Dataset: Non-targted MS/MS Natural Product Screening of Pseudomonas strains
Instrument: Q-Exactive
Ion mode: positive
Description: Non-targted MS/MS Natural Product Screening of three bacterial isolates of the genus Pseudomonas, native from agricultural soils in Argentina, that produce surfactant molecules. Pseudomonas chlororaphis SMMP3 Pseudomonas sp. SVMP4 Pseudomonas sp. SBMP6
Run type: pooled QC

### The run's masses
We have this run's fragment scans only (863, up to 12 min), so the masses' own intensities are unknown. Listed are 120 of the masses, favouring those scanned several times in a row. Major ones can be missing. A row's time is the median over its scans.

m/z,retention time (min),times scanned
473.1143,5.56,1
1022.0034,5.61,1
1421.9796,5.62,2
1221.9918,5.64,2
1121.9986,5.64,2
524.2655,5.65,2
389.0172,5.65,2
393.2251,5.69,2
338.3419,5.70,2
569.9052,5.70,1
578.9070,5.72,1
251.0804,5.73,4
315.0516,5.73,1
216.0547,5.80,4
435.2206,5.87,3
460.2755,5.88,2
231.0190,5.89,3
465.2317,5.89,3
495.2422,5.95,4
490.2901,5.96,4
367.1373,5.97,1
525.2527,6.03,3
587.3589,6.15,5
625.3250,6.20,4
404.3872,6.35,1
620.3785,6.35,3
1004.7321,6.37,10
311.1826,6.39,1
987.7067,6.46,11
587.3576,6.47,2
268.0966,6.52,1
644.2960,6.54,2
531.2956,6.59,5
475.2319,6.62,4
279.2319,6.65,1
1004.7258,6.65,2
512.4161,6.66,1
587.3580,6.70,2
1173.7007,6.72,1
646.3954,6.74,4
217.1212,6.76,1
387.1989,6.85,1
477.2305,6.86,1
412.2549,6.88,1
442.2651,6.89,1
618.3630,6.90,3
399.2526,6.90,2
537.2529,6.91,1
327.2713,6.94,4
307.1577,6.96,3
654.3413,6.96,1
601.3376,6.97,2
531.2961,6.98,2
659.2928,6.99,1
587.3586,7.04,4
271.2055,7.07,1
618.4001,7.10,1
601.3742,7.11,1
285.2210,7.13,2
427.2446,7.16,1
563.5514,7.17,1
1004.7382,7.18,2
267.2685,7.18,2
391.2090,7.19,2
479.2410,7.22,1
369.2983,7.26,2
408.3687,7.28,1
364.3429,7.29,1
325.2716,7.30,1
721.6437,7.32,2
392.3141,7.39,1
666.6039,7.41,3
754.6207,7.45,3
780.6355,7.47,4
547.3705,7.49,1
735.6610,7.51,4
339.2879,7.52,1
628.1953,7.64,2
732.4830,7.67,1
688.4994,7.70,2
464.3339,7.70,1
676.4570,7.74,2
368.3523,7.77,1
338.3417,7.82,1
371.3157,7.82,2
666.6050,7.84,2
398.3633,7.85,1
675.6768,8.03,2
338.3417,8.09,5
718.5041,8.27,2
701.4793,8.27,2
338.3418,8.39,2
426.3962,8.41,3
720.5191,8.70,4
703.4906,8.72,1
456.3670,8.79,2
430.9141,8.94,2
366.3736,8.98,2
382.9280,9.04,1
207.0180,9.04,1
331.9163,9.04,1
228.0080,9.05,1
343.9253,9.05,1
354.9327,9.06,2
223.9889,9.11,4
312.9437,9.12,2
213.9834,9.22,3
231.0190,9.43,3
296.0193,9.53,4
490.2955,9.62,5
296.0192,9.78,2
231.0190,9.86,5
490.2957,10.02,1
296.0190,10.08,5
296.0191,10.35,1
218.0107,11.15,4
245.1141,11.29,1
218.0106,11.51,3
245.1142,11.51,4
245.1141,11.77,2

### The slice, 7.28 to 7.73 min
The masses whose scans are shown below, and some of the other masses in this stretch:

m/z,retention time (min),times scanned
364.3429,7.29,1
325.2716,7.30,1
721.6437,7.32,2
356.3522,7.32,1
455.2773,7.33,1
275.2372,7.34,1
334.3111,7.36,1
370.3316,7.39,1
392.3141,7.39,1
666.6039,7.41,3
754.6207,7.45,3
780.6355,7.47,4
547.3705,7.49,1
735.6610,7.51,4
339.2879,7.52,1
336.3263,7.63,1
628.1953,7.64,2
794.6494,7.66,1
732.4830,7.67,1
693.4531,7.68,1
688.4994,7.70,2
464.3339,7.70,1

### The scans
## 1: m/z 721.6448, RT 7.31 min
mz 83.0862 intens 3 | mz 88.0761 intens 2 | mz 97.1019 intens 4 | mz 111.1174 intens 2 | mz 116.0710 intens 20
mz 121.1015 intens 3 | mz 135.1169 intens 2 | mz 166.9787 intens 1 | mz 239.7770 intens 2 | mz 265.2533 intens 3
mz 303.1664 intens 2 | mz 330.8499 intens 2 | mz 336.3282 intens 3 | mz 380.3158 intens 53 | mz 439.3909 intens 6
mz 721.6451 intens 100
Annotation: Fragments with one fitting formula: 116.0710 C5H10NO2+, 97.1019 C7H13+, 83.0862 C6H11+. Candidate ion formulas, none certain: C44H85N2O5+ 0.44.

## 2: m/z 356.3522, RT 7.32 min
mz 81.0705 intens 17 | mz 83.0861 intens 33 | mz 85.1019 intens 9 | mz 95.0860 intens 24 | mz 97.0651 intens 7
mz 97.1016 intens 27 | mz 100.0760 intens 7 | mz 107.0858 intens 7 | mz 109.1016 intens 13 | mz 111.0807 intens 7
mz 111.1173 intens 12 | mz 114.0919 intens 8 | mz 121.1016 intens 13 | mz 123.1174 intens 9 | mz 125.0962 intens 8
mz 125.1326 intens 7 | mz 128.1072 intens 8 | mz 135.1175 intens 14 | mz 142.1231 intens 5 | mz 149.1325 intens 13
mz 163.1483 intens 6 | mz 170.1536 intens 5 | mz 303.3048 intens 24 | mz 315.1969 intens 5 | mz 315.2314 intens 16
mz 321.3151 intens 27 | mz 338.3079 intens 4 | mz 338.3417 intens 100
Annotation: Composition C22H46NO2+; not identified further. Estimated probability 1.00.
Peak formulas, by exact mass: 81.0705 C6H9+; 83.0861 C6H11+; 85.1019 C6H13+; 95.0860 C7H11+; 97.0651 C6H9O+; 97.1016 C7H13+; 100.0760 C5H10NO+; 107.0858 C8H11+; 109.1016 C8H13+; 111.0807 C7H11O+; 111.1173 C8H15+; 114.0919 C6H12NO+; 121.1016 C9H13+; 123.1174 C9H15+; 125.0962 C8H13O+; 125.1326 C9H17+; 128.1072 C7H14NO+; 135.1175 C10H15+; 142.1231 C8H16NO+; 149.1325 C11H17+; 163.1483 C12H19+; 170.1536 C10H20NO+; 303.3048 C22H39+ loss of 2 H2O + NH3; 321.3151 C22H41O+ loss of H2O + NH3; 338.3417 C22H44NO+ loss of H2O

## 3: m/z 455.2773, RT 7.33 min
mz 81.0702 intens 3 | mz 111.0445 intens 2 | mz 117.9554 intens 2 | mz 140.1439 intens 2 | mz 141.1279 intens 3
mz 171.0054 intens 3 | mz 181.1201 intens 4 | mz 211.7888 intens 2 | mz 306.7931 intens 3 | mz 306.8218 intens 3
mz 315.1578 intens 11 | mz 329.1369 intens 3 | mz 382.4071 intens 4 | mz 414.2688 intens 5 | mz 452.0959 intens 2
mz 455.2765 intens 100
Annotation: Fragments with one fitting formula: 141.1279 C9H17O+, 140.1439 C9H18N+, 111.0445 C6H7O2+, 81.0702 C6H9+.

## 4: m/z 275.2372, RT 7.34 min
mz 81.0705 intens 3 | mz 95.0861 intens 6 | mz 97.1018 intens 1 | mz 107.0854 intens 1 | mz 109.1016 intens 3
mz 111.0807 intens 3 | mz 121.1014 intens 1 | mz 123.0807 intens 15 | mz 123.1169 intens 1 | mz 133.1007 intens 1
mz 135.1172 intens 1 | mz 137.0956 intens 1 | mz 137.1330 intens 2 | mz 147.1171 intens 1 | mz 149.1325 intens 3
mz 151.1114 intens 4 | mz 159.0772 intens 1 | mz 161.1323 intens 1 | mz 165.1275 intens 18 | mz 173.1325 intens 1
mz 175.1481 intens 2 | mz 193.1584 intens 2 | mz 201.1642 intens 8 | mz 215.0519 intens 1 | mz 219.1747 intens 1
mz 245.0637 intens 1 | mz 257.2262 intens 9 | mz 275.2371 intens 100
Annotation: Likely formula C19H30O ([M+H]+, ion C19H31O+). Estimated probability 0.96.
Structure candidates for C19H30O [M+H]+, most likely first: CC1(C)CCCC2(C)C1CCC1CC3CC12CCC3=O: 0.11; CC1=CC(=O)C2CCC3C(C)(C)CCCC3(C)C2CC1: 0.04; other: 0.85
Peak formulas, by exact mass: 81.0705 C6H9+; 95.0861 C7H11+; 97.1018 C7H13+; 107.0854 C8H11+; 109.1016 C8H13+; 111.0807 C7H11O+; 121.1014 C9H13+; 123.0807 C8H11O+; 123.1169 C9H15+; 133.1007 C10H13+; 135.1172 C10H15+; 137.0956 C9H13O+; 137.1330 C10H17+; 147.1171 C11H15+; 149.1325 C11H17+; 151.1114 C10H15O+; 161.1323 C12H17+; 165.1275 C11H17O+; 173.1325 C13H17+; 175.1481 C13H19+; 193.1584 C13H21O+ loss of C6H10; 201.1642 C15H21+ loss of C4H10O; 219.1747 C15H23O+ loss of C4H8; 257.2262 C19H29+ loss of H2O; 275.2371 precursor

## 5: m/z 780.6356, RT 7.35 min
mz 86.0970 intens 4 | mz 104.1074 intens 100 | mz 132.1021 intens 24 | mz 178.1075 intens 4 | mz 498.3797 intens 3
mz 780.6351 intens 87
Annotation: Likely formula C46H86NO8 ([M]+, ion C46H86NO8+). Estimated probability 0.90. Likely class: Glycerolipids.
Peak formulas, by exact mass: 86.0970 C5H12N+; 104.1074 C5H14NO+; 132.1021 C6H14NO2+; 178.1075 C7H16NO4+; 780.6351 precursor

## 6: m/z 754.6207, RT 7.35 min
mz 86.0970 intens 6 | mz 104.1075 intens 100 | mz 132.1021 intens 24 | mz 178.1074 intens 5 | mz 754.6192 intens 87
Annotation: Ion formula probably C44H84NO8+.
Peak formulas, by exact mass: 86.0970 C5H12N+; 104.1075 C5H14NO+; 132.1021 C6H14NO2+; 178.1074 C7H16NO4+; 754.6192 precursor

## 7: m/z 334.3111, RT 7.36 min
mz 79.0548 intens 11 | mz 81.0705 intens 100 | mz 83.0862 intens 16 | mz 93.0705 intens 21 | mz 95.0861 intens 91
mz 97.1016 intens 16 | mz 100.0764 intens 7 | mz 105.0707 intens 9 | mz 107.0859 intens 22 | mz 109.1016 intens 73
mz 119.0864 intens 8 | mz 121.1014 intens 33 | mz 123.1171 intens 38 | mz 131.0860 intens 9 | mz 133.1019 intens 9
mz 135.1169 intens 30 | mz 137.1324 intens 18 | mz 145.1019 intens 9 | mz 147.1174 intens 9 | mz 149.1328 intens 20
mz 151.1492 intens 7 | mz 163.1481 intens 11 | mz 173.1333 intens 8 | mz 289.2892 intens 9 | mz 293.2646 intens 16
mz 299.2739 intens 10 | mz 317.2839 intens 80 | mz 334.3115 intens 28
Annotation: Composition C22H40NO+; not identified further. Estimated probability 1.00.
Peak formulas, by exact mass: 79.0548 C6H7+; 81.0705 C6H9+; 83.0862 C6H11+; 93.0705 C7H9+; 95.0861 C7H11+; 97.1016 C7H13+; 100.0764 C5H10NO+; 105.0707 C8H9+; 107.0859 C8H11+; 109.1016 C8H13+; 119.0864 C9H11+; 121.1014 C9H13+; 123.1171 C9H15+; 131.0860 C10H11+; 133.1019 C10H13+; 135.1169 C10H15+; 137.1324 C10H17+; 145.1019 C11H13+; 147.1174 C11H15+; 149.1328 C11H17+; 151.1492 C11H19+; 163.1481 C12H19+; 173.1333 C13H17+; 289.2892 C21H37+ loss of CH3NO; 299.2739 C22H35+ loss of H2O + NH3; 317.2839 C22H37O+ loss of NH3; 334.3115 precursor

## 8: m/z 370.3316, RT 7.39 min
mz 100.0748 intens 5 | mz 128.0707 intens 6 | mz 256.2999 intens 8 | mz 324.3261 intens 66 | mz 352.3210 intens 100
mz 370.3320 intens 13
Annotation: Likely formula C22H43NO3 ([M+H]+, ion C22H44NO3+). Estimated probability 0.99.
Structure candidates for C22H43NO3 [M+H]+, most likely first: CCCCCCCCCCCCCCCCCNC(=O)CCCC(=O)O (in silico): 0.10; CCCCCCCCCCCCCCCCN(C)C(=O)CCCC(=O)O (in silico): 0.03; other: 0.87
Peak formulas, by exact mass: 128.0707 C6H10NO2+; 256.2999 C17H38N+; 324.3261 C21H42NO+ loss of CH2O2; 352.3210 C22H42NO2+ loss of H2O; 370.3320 precursor

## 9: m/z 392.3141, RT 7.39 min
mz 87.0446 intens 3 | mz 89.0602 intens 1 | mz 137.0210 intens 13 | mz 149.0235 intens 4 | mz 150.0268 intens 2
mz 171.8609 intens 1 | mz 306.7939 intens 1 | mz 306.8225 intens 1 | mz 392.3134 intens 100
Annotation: Elutes with scan 8, and the two masses fit one molecule, C22H43NO3, as [M+H]+ there and [M+Na]+ here. The ion is then C22H43NNaO3+.
Peak formulas, by exact mass: 87.0446 C4H7O2+; 137.0210 C5H6NaO3+; 392.3134 precursor

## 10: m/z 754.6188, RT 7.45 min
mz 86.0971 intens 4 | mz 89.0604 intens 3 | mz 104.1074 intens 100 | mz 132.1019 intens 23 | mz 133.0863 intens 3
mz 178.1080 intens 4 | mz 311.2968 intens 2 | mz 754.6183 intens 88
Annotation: Ion formula probably C44H84NO8+.
Peak formulas, by exact mass: 104.1074 C5H14NO+; 132.1019 C6H14NO2+; 754.6183 precursor

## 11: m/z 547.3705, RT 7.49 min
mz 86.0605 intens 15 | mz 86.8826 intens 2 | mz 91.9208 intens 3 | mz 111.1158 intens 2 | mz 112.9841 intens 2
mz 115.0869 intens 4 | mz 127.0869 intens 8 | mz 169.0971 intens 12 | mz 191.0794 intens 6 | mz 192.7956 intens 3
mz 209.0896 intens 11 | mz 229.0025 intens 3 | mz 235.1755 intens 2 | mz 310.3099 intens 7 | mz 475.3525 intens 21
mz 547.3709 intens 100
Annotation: Fragments with one fitting formula: 127.0869 C6H11N2O+, 115.0869 C5H11N2O+, 86.0605 C4H8NO+.

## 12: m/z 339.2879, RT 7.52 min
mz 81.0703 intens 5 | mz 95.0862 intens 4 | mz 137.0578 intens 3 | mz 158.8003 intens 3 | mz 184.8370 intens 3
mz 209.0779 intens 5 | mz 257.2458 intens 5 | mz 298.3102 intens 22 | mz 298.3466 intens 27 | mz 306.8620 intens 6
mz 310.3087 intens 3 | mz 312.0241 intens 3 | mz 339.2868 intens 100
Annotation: Fragments with one fitting formula: 95.0862 C7H11+, 81.0703 C6H9+.

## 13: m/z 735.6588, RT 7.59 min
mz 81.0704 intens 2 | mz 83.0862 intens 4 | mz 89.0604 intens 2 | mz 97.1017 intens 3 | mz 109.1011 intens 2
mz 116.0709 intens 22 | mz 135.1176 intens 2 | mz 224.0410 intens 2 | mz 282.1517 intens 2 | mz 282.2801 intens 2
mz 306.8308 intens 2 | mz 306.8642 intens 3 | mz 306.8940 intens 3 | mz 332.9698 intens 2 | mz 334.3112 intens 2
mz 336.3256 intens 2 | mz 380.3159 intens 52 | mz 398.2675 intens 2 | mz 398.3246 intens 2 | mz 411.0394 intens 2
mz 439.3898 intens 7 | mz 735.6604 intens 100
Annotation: Fragments with one fitting formula: 116.0709 C5H10NO2+, 83.0862 C6H11+.

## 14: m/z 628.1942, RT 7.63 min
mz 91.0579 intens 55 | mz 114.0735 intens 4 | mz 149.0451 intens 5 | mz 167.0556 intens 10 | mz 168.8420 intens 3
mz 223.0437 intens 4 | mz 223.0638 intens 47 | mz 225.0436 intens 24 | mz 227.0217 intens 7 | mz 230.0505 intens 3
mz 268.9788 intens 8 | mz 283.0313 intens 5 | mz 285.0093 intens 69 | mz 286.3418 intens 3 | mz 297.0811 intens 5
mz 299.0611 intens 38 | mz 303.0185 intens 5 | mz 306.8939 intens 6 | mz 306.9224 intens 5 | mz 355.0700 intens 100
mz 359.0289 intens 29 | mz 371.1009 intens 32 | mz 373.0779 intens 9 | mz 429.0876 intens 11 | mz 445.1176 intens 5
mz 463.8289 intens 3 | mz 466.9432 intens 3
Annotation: Reads as siloxane background ion. Estimated probability 0.95.

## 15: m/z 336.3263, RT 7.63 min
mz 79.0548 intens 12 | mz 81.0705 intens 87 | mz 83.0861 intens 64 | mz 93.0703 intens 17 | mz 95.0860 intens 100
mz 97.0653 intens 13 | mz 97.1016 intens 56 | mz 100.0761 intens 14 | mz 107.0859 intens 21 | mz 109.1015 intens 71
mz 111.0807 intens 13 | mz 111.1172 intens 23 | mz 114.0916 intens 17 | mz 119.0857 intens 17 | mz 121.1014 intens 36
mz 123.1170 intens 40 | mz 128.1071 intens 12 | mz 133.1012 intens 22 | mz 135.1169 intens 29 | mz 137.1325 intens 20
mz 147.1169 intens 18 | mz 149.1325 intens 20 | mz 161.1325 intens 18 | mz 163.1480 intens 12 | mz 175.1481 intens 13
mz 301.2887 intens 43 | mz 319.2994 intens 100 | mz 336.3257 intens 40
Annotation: Likely formula C22H41NO ([M+H]+, ion C22H42NO+). Estimated probability 0.95.
Peak formulas, by exact mass: 79.0548 C6H7+; 81.0705 C6H9+; 83.0861 C6H11+; 93.0703 C7H9+; 95.0860 C7H11+; 97.0653 C6H9O+; 97.1016 C7H13+; 100.0761 C5H10NO+; 107.0859 C8H11+; 109.1015 C8H13+; 111.0807 C7H11O+; 111.1172 C8H15+; 114.0916 C6H12NO+; 119.0857 C9H11+; 121.1014 C9H13+; 123.1170 C9H15+; 128.1071 C7H14NO+; 133.1012 C10H13+; 135.1169 C10H15+; 137.1325 C10H17+; 147.1169 C11H15+; 149.1325 C11H17+; 161.1325 C12H17+; 163.1480 C12H19+; 175.1481 C13H19+; 301.2887 C22H37+ loss of H2O + NH3; 319.2994 C22H39O+ loss of NH3; 336.3257 precursor

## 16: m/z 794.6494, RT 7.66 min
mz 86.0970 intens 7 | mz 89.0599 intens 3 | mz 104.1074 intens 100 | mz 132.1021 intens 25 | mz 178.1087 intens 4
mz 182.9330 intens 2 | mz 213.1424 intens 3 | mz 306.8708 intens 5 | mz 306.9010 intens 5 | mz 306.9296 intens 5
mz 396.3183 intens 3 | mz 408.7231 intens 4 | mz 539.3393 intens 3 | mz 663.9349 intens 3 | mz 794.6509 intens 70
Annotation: Ion formula probably C47H88NO8+. Estimated probability 0.67.
Peak formulas, by exact mass: 86.0970 C5H12N+; 104.1074 C5H14NO+; 132.1021 C6H14NO2+; 178.1087 C7H16NO4+; 794.6509 precursor

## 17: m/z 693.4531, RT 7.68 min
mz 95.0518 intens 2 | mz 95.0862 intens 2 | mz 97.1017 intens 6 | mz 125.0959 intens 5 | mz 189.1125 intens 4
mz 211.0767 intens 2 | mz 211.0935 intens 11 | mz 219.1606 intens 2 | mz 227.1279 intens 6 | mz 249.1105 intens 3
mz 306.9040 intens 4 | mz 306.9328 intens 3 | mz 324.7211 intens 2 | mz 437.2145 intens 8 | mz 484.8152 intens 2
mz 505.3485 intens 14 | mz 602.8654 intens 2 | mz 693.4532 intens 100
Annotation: Composition C37H66NaO10+; not identified further.

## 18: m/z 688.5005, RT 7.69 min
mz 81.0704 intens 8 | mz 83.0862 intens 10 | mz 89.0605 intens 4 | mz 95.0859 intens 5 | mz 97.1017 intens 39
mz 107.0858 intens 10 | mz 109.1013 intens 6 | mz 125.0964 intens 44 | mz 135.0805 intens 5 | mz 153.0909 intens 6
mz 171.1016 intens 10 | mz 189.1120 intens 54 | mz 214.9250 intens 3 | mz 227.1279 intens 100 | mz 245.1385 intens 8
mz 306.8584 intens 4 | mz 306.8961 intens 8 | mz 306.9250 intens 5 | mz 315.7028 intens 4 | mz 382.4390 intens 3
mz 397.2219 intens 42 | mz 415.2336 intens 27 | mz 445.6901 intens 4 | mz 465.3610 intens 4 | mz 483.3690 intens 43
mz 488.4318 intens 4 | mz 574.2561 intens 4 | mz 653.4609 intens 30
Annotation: Ion formula probably C37H70NO10+.
Peak formulas, by exact mass: 81.0704 C6H9+; 83.0862 C6H11+; 95.0859 C7H11+; 97.1017 C7H13+; 107.0858 C8H11+; 109.1013 C8H13+; 125.0964 C8H13O+; 135.0805 C9H11O+; 153.0909 C9H13O2+; 171.1016 C9H15O3+; 189.1120 C9H17O4+; 227.1279 C12H19O4+; 245.1385 C12H21O5+; 415.2336 C21H35O8+; 483.3690 C28H51O6+

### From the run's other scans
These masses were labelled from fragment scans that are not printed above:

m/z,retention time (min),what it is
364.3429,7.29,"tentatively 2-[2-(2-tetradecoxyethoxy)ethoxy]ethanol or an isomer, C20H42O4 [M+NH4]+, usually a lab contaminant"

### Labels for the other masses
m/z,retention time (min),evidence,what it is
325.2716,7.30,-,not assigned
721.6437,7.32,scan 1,not assigned
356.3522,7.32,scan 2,C22H46NO2+
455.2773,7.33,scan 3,not assigned
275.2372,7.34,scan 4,probably C19H30O [M+H]+
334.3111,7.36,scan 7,C22H40NO+
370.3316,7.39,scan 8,probably C22H43NO3 [M+H]+
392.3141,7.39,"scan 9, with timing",probably [M+Na]+ of the molecule that gives 370.3316 (C22H43NO3)
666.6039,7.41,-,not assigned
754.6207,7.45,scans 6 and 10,tentatively C44H84NO8+
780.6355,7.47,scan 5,probably C46H86NO8 [M]+
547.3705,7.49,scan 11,not assigned
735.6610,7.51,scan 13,not assigned
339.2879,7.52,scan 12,not assigned
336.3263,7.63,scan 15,probably C22H41NO [M+H]+
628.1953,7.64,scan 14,probably a siloxane background ion
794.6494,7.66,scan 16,tentatively C47H88NO8+
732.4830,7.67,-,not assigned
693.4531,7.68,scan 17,probably C37H66NaO10+
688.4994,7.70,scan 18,tentatively C37H70NO10+
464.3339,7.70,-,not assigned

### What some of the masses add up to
- At 7.39 min, 2 masses probably come from one molecule, C22H43NO3: 370.3316 [M+H]+ and 392.3141 [M+Na]+.